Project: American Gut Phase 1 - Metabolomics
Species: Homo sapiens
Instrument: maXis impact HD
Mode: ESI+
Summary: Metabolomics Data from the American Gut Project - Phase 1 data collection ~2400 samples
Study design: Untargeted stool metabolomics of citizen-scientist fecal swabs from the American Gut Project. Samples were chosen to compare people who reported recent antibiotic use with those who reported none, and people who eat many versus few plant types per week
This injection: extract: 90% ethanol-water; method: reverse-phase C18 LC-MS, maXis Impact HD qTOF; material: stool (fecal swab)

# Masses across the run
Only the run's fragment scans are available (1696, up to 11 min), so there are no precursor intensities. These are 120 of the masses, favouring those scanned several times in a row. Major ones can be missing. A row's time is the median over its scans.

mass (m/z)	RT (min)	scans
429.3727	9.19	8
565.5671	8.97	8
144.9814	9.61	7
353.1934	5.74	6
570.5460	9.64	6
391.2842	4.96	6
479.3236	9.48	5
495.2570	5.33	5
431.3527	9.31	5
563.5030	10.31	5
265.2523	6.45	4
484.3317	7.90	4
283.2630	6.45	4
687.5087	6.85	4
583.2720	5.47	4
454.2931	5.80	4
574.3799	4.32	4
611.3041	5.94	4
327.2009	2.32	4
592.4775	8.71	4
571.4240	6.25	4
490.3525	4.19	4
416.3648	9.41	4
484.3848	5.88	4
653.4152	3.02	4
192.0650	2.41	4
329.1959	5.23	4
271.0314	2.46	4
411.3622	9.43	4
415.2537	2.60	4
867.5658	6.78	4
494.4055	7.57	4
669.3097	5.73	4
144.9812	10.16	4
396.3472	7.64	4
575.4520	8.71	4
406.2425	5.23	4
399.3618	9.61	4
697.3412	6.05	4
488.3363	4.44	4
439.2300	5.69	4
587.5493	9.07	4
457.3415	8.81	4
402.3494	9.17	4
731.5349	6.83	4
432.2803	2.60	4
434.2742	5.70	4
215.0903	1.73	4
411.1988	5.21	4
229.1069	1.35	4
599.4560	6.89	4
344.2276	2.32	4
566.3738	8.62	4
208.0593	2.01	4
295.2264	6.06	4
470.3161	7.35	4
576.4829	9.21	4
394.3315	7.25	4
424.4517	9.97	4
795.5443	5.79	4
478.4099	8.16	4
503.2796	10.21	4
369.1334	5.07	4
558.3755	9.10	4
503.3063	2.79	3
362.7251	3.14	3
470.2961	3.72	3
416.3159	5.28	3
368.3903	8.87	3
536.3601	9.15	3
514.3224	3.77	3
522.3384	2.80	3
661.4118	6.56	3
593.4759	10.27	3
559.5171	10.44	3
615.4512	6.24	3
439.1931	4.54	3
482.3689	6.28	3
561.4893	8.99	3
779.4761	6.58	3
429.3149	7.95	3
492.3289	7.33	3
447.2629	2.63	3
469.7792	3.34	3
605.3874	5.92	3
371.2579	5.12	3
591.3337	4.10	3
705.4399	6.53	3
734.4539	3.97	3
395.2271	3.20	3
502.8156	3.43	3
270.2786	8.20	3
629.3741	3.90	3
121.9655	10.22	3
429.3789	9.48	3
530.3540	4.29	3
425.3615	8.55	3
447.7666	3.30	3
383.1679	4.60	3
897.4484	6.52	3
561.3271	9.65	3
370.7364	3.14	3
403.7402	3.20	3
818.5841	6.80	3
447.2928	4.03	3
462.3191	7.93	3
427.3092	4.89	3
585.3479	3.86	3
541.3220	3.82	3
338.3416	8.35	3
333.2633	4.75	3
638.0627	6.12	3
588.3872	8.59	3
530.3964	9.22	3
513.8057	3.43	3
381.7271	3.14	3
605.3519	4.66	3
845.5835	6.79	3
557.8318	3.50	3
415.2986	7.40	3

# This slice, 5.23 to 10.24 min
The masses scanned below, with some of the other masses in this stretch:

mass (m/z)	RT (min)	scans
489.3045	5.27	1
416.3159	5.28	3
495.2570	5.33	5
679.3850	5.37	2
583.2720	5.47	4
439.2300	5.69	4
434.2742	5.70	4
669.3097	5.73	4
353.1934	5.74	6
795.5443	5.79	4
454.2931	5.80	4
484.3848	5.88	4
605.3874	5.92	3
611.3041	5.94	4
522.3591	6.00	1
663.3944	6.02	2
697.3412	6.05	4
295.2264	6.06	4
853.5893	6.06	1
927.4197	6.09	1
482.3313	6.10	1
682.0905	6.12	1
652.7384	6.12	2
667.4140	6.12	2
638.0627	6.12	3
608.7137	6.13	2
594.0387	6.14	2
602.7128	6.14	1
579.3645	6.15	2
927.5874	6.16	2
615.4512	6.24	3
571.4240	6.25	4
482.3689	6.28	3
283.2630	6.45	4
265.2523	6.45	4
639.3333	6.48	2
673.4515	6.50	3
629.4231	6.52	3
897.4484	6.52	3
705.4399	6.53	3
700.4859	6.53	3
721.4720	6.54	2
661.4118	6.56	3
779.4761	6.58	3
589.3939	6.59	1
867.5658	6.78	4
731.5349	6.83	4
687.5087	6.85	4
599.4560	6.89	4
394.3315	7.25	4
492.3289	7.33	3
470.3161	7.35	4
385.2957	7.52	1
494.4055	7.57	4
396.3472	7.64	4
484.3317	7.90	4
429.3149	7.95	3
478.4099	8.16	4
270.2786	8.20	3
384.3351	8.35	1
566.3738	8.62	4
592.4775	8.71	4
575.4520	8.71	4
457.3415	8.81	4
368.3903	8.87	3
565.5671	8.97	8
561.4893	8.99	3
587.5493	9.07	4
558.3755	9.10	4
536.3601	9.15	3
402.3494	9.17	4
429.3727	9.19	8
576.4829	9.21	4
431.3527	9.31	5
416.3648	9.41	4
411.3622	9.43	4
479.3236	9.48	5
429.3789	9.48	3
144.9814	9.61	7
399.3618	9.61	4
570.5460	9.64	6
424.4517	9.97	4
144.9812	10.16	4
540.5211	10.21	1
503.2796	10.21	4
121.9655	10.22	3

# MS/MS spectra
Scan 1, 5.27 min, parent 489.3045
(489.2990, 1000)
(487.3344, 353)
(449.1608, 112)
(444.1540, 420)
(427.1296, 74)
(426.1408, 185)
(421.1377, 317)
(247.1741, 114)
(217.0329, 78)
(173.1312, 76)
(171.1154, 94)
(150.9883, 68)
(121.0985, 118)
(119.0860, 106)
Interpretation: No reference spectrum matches. No formula scored well. Fragments with one fitting formula: 173.1312 C13H17+, 119.0860 C9H11+.

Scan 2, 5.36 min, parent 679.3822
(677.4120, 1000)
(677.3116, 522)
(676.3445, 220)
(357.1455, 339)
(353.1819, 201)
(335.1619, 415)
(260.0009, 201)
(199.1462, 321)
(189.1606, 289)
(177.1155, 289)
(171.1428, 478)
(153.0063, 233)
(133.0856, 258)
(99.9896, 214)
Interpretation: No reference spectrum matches. No formula scored well. Fragments with one fitting formula: 133.0856 C6H13O3+.

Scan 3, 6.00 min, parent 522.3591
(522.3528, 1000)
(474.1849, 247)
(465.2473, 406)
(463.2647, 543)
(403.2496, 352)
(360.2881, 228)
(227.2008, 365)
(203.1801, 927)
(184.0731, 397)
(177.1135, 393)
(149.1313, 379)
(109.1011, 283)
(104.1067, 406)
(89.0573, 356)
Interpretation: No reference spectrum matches. No formula scored well. Fragments with one fitting formula: 149.1313 C11H17+, 109.1011 C8H13+, 104.1067 C5H14NO+.

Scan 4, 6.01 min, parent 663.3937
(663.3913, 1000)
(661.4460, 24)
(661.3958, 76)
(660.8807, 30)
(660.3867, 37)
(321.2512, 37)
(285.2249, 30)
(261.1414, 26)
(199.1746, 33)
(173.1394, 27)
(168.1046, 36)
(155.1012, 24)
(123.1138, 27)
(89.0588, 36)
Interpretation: Tentative composition C33H59O13+. This scan alone may not settle the call.

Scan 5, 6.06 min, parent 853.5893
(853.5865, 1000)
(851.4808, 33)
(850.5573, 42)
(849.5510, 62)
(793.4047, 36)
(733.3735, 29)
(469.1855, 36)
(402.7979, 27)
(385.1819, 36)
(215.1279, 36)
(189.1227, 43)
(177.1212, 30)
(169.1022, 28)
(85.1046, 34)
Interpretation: Tentative composition C42H86NaO15+. This ion alone may not settle the call.

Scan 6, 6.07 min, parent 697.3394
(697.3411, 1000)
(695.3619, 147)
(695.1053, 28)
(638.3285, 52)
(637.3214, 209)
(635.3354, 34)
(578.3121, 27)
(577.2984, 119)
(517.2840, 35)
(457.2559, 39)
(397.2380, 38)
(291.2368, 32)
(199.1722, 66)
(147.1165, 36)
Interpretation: Tentative composition C33H54NaO14+. This scan alone may not settle the call. (p = 0.76).
Peaks:
- 147.1165 = C11H15+
- 457.2559 = C25H38NaO6+
- 517.2840 = C22H45O13+
- 635.3354 = C32H52NaO11+
- 637.3214 = C33H49O12+
- 697.3411 = C33H54NaO14+ (precursor)

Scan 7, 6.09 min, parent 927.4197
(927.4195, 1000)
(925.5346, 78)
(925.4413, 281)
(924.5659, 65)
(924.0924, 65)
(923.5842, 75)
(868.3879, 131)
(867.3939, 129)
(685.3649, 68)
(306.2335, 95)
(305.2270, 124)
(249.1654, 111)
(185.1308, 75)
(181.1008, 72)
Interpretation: Tentative composition C43H68NaO20+. This scan alone may not settle the call.

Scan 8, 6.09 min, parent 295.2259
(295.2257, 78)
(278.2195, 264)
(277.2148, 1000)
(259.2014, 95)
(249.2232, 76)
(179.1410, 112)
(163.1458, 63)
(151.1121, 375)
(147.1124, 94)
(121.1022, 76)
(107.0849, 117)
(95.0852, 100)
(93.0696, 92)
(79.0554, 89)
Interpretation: Ion formula C18H31O3+; adduct and structure open. (p = 1.00).
Peaks:
- 93.0696 = C7H9+
- 95.0852 = C7H11+
- 107.0849 = C8H11+
- 151.1121 = C10H15O+
- 277.2148 = C18H29O2+
- 295.2257 = C18H31O3+ (precursor)

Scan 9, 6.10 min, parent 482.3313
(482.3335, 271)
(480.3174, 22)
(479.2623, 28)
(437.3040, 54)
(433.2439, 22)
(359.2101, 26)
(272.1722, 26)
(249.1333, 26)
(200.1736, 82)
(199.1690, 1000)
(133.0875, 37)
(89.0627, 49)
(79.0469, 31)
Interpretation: Tentative composition C23H48NO9+. This spectrum alone may not be enough to confirm it. (p = 0.50).
Peaks:
- 199.1690 = C12H23O2+
- 482.3335 = C23H48NO9+ (precursor)

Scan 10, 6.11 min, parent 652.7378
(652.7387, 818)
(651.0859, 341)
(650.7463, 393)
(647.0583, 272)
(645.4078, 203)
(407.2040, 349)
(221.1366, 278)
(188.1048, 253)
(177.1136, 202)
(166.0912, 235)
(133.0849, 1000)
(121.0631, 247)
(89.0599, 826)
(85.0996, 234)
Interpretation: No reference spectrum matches. No formula scored well. Fragments with one fitting formula: 89.0599 C4H9O2+.

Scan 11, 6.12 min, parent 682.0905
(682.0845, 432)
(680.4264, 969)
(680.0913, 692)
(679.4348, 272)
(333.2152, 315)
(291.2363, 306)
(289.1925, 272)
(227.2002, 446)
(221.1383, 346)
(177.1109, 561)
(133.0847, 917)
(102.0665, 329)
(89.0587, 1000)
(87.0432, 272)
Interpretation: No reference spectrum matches. No formula scored well. Fragments with one fitting formula: 89.0587 C4H9O2+, 87.0432 C4H7O2+.

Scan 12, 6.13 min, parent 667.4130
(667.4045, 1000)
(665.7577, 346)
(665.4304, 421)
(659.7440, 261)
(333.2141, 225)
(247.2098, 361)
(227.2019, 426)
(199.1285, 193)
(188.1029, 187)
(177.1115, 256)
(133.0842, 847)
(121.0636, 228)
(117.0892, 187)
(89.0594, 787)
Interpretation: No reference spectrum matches. No formula scored well. Fragments with one fitting formula: 89.0594 C4H9O2+.

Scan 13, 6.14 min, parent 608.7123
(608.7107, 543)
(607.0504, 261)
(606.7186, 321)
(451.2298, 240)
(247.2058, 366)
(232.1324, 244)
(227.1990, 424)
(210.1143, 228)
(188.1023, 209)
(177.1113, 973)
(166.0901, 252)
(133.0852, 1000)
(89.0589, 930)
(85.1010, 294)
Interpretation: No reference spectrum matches. No formula scored well. Fragments with one fitting formula: 89.0589 C4H9O2+, 85.1010 C6H13+.

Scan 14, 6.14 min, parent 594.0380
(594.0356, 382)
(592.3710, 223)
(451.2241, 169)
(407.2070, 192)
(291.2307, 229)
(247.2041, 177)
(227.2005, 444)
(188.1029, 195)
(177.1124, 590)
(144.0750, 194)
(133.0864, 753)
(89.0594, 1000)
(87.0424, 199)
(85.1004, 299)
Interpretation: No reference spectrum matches. No formula scored well. Fragments with one fitting formula: 133.0864 C6H13O3+, 89.0594 C4H9O2+, 85.1004 C6H13+.

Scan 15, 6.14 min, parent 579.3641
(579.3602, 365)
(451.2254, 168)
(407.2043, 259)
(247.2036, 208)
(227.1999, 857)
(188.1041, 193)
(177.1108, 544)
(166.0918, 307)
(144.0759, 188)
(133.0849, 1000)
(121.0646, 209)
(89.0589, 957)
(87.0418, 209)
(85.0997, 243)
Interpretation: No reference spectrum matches. No formula scored well. Fragments with one fitting formula: 144.0759 C5H10N3O2+, 121.0646 C8H9O+, 89.0589 C4H9O2+.

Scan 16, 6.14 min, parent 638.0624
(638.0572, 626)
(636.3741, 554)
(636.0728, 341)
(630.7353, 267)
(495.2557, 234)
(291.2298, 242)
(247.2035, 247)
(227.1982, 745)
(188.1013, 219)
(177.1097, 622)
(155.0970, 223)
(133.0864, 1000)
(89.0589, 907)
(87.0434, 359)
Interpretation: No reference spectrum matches. No formula scored well. Fragments with one fitting formula: 133.0864 C6H13O3+, 89.0589 C4H9O2+, 87.0434 C4H7O2+.

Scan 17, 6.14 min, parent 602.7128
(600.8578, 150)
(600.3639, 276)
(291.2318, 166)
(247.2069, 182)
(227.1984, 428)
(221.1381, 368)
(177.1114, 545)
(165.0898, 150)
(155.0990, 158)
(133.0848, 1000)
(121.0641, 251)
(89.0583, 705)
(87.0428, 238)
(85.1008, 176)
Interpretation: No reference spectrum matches. No formula scored well. Fragments with one fitting formula: 87.0428 C4H7O2+, 85.1008 C6H13+.

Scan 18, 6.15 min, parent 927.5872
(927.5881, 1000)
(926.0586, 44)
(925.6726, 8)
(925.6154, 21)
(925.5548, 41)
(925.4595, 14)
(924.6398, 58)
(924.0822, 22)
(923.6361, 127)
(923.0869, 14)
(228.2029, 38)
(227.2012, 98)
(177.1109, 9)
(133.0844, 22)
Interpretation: Tentative composition C44H88NaO18+. This scan alone may not settle the call.

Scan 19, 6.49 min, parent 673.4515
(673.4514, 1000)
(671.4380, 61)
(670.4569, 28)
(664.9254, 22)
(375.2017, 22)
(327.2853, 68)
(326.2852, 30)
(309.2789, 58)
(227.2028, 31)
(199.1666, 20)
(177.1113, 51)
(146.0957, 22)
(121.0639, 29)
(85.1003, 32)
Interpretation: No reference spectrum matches. No formula scored well. Fragments with one fitting formula: 146.0957 C10H12N+, 85.1003 C6H13+.

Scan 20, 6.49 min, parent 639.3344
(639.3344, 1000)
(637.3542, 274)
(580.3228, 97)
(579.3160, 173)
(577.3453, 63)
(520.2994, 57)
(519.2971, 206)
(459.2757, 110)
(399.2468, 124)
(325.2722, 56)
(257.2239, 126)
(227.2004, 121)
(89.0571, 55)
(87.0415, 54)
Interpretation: Tentative composition C31H52NaO12+. This scan alone may not settle the call.

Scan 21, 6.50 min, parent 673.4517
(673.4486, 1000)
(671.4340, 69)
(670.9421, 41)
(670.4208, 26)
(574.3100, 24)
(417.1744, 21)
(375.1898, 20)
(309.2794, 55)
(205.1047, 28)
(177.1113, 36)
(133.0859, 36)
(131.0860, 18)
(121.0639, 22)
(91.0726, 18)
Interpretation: Tentative composition C36H65O11+. This scan alone may not settle the call.

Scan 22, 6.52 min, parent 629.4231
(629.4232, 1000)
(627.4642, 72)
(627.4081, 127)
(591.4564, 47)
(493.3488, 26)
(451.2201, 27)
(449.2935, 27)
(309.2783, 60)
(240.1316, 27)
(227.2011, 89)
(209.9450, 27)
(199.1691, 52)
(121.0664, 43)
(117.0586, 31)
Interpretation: Tentative composition C34H61O10+. This scan alone may not settle the call.

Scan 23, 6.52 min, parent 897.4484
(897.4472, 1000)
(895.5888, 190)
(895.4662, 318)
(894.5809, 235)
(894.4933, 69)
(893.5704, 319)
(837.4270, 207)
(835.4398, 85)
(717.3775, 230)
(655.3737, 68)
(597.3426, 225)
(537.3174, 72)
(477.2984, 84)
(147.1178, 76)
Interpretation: Tentative composition C43H70NaO18+. This scan alone may not settle the call.

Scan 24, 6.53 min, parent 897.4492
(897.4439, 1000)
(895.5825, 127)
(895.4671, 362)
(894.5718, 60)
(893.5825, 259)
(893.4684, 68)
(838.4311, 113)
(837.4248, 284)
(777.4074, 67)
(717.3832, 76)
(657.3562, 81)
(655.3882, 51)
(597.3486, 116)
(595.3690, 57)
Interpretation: Tentative composition C43H70NaO18+. This scan alone may not settle the call.

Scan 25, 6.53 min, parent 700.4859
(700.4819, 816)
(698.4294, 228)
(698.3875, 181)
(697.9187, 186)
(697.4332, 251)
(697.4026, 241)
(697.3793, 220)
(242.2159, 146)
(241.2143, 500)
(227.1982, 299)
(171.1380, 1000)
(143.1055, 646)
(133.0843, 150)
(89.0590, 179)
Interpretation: Tentative composition C34H70NO13+. (p = 0.67).
Peaks:
- 89.0590 = C4H9O2+
- 143.1055 = C8H15O2+
- 171.1380 = C10H19O2+
- 241.2143 = C15H29O2+
- 700.4819 = C34H70NO13+ (precursor)
Structure candidates for C34H66O13 [M+NH4]+, most likely first:
- CCCCCCCC(=O)OCCOCCOCCOCCOCCOCCOCCOCCOCCOCCOC(=O)CCCCC (19%)
- CCCCCC(=O)OCCOCCOCCOCCOCCOCCOCCOCCOCCOCCOC(=O)C(CC)CCCC (13%)
- other (68%)

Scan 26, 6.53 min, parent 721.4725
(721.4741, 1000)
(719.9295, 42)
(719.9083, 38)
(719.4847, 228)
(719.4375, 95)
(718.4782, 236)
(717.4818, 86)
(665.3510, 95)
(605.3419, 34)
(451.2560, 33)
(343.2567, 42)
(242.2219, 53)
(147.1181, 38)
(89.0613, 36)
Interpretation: Tentative composition C39H71NaO8P+. This ion alone may not settle the call.

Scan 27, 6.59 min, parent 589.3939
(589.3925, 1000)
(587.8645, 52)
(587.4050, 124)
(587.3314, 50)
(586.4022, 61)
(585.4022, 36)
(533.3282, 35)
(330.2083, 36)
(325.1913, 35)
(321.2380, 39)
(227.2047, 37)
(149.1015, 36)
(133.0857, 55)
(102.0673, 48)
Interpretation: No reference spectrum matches. No formula scored well. Neutral losses: C4H8 to 533.3282. Fragments with one fitting formula: 133.0857 C6H13O3+.

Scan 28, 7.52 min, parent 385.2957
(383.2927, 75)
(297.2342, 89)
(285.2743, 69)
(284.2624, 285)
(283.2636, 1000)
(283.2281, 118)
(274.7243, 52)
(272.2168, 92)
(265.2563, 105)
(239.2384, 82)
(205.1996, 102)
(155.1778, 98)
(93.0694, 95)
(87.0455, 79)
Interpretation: Tentative composition C22H41O5+. This ion alone may not settle the call. (p = 0.61).
Peaks:
- 93.0694 = C7H9+
- 283.2636 = C18H35O2+

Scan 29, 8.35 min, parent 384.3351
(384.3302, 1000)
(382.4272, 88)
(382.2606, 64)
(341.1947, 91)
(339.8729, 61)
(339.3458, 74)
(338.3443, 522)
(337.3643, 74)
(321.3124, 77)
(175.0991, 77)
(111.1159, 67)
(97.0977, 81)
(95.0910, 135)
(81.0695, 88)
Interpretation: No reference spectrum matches. No formula scored well. Fragments with one fitting formula: 111.1159 C8H15+, 81.0695 C6H9+.

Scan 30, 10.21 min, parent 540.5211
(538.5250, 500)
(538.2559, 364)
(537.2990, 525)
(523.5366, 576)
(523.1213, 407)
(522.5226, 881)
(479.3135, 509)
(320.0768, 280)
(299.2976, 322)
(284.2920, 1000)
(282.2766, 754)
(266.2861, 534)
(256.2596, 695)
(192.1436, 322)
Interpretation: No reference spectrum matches. No formula scored well.

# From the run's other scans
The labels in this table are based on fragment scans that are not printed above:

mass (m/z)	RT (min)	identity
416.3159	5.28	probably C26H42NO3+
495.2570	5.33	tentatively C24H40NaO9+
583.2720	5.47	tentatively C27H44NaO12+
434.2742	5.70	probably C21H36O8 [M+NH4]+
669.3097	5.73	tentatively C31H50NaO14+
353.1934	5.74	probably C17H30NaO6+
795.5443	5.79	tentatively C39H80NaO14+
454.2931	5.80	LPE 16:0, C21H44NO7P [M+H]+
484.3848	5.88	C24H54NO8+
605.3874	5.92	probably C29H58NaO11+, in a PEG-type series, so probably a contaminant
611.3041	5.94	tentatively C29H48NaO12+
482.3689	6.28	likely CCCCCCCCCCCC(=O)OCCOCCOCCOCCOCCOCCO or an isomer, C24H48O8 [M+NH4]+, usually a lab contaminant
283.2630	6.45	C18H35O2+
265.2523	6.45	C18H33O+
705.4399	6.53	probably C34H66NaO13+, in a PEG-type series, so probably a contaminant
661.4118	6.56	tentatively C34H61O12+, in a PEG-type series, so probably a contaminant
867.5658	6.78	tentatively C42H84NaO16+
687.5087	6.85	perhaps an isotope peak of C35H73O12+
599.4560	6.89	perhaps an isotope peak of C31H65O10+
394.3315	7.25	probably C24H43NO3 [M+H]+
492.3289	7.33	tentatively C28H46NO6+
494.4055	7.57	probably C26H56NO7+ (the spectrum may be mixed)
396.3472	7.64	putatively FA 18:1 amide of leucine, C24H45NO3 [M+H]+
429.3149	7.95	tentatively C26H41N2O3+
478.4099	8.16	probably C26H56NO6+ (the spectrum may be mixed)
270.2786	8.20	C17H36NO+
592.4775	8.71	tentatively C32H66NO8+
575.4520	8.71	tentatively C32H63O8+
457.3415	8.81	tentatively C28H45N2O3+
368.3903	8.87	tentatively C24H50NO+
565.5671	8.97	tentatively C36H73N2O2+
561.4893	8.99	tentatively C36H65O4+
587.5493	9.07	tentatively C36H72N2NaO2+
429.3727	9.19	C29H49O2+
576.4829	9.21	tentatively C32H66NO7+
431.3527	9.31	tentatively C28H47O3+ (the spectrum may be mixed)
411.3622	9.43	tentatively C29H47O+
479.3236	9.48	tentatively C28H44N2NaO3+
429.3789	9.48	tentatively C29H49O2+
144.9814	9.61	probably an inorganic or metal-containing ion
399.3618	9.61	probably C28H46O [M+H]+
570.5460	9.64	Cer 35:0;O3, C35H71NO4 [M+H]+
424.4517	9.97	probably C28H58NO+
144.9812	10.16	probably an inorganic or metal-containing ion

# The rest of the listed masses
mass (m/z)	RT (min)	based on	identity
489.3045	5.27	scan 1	unassigned
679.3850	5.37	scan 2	unassigned
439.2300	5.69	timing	probably [M+Na]+ of the molecule that gives 434.2742 (C21H36O8)
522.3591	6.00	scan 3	unassigned
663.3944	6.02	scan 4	tentatively C33H59O13+
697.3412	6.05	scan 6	tentatively C33H54NaO14+
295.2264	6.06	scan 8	C18H31O3+
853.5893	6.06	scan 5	tentatively C42H86NaO15+
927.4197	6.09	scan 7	tentatively C43H68NaO20+
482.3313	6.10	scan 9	tentatively C23H48NO9+
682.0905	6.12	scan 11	unassigned
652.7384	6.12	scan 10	unassigned
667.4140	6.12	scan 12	unassigned
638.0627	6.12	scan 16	unassigned
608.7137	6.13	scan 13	unassigned
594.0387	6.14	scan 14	unassigned
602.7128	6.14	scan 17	unassigned
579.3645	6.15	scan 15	unassigned
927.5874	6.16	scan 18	tentatively C44H88NaO18+
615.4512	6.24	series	probably an ethoxylated polymer, one of a series with steps of C2H4O
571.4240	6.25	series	probably an ethoxylated polymer, one of a series with steps of C2H4O
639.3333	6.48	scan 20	tentatively C31H52NaO12+
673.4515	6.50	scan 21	tentatively C36H65O11+, in a PEG-type series, so probably a contaminant
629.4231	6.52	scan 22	tentatively C34H61O10+, in a PEG-type series, so probably a contaminant
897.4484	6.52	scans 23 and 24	tentatively C43H70NaO18+
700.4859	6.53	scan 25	tentatively C34H70NO13+
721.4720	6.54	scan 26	tentatively C39H71NaO8P+
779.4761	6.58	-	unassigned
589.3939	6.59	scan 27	unassigned
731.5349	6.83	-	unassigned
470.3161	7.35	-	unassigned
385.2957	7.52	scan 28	tentatively C22H41O5+
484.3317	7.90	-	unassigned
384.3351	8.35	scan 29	unassigned
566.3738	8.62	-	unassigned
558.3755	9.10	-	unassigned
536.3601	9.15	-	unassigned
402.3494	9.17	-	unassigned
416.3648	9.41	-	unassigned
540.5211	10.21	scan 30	unassigned
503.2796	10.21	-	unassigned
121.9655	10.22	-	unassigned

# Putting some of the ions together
- At 5.70 min, 2 masses probably come from one molecule, C21H36O8: 434.2742 [M+NH4]+ and 439.2300 [M+Na]+.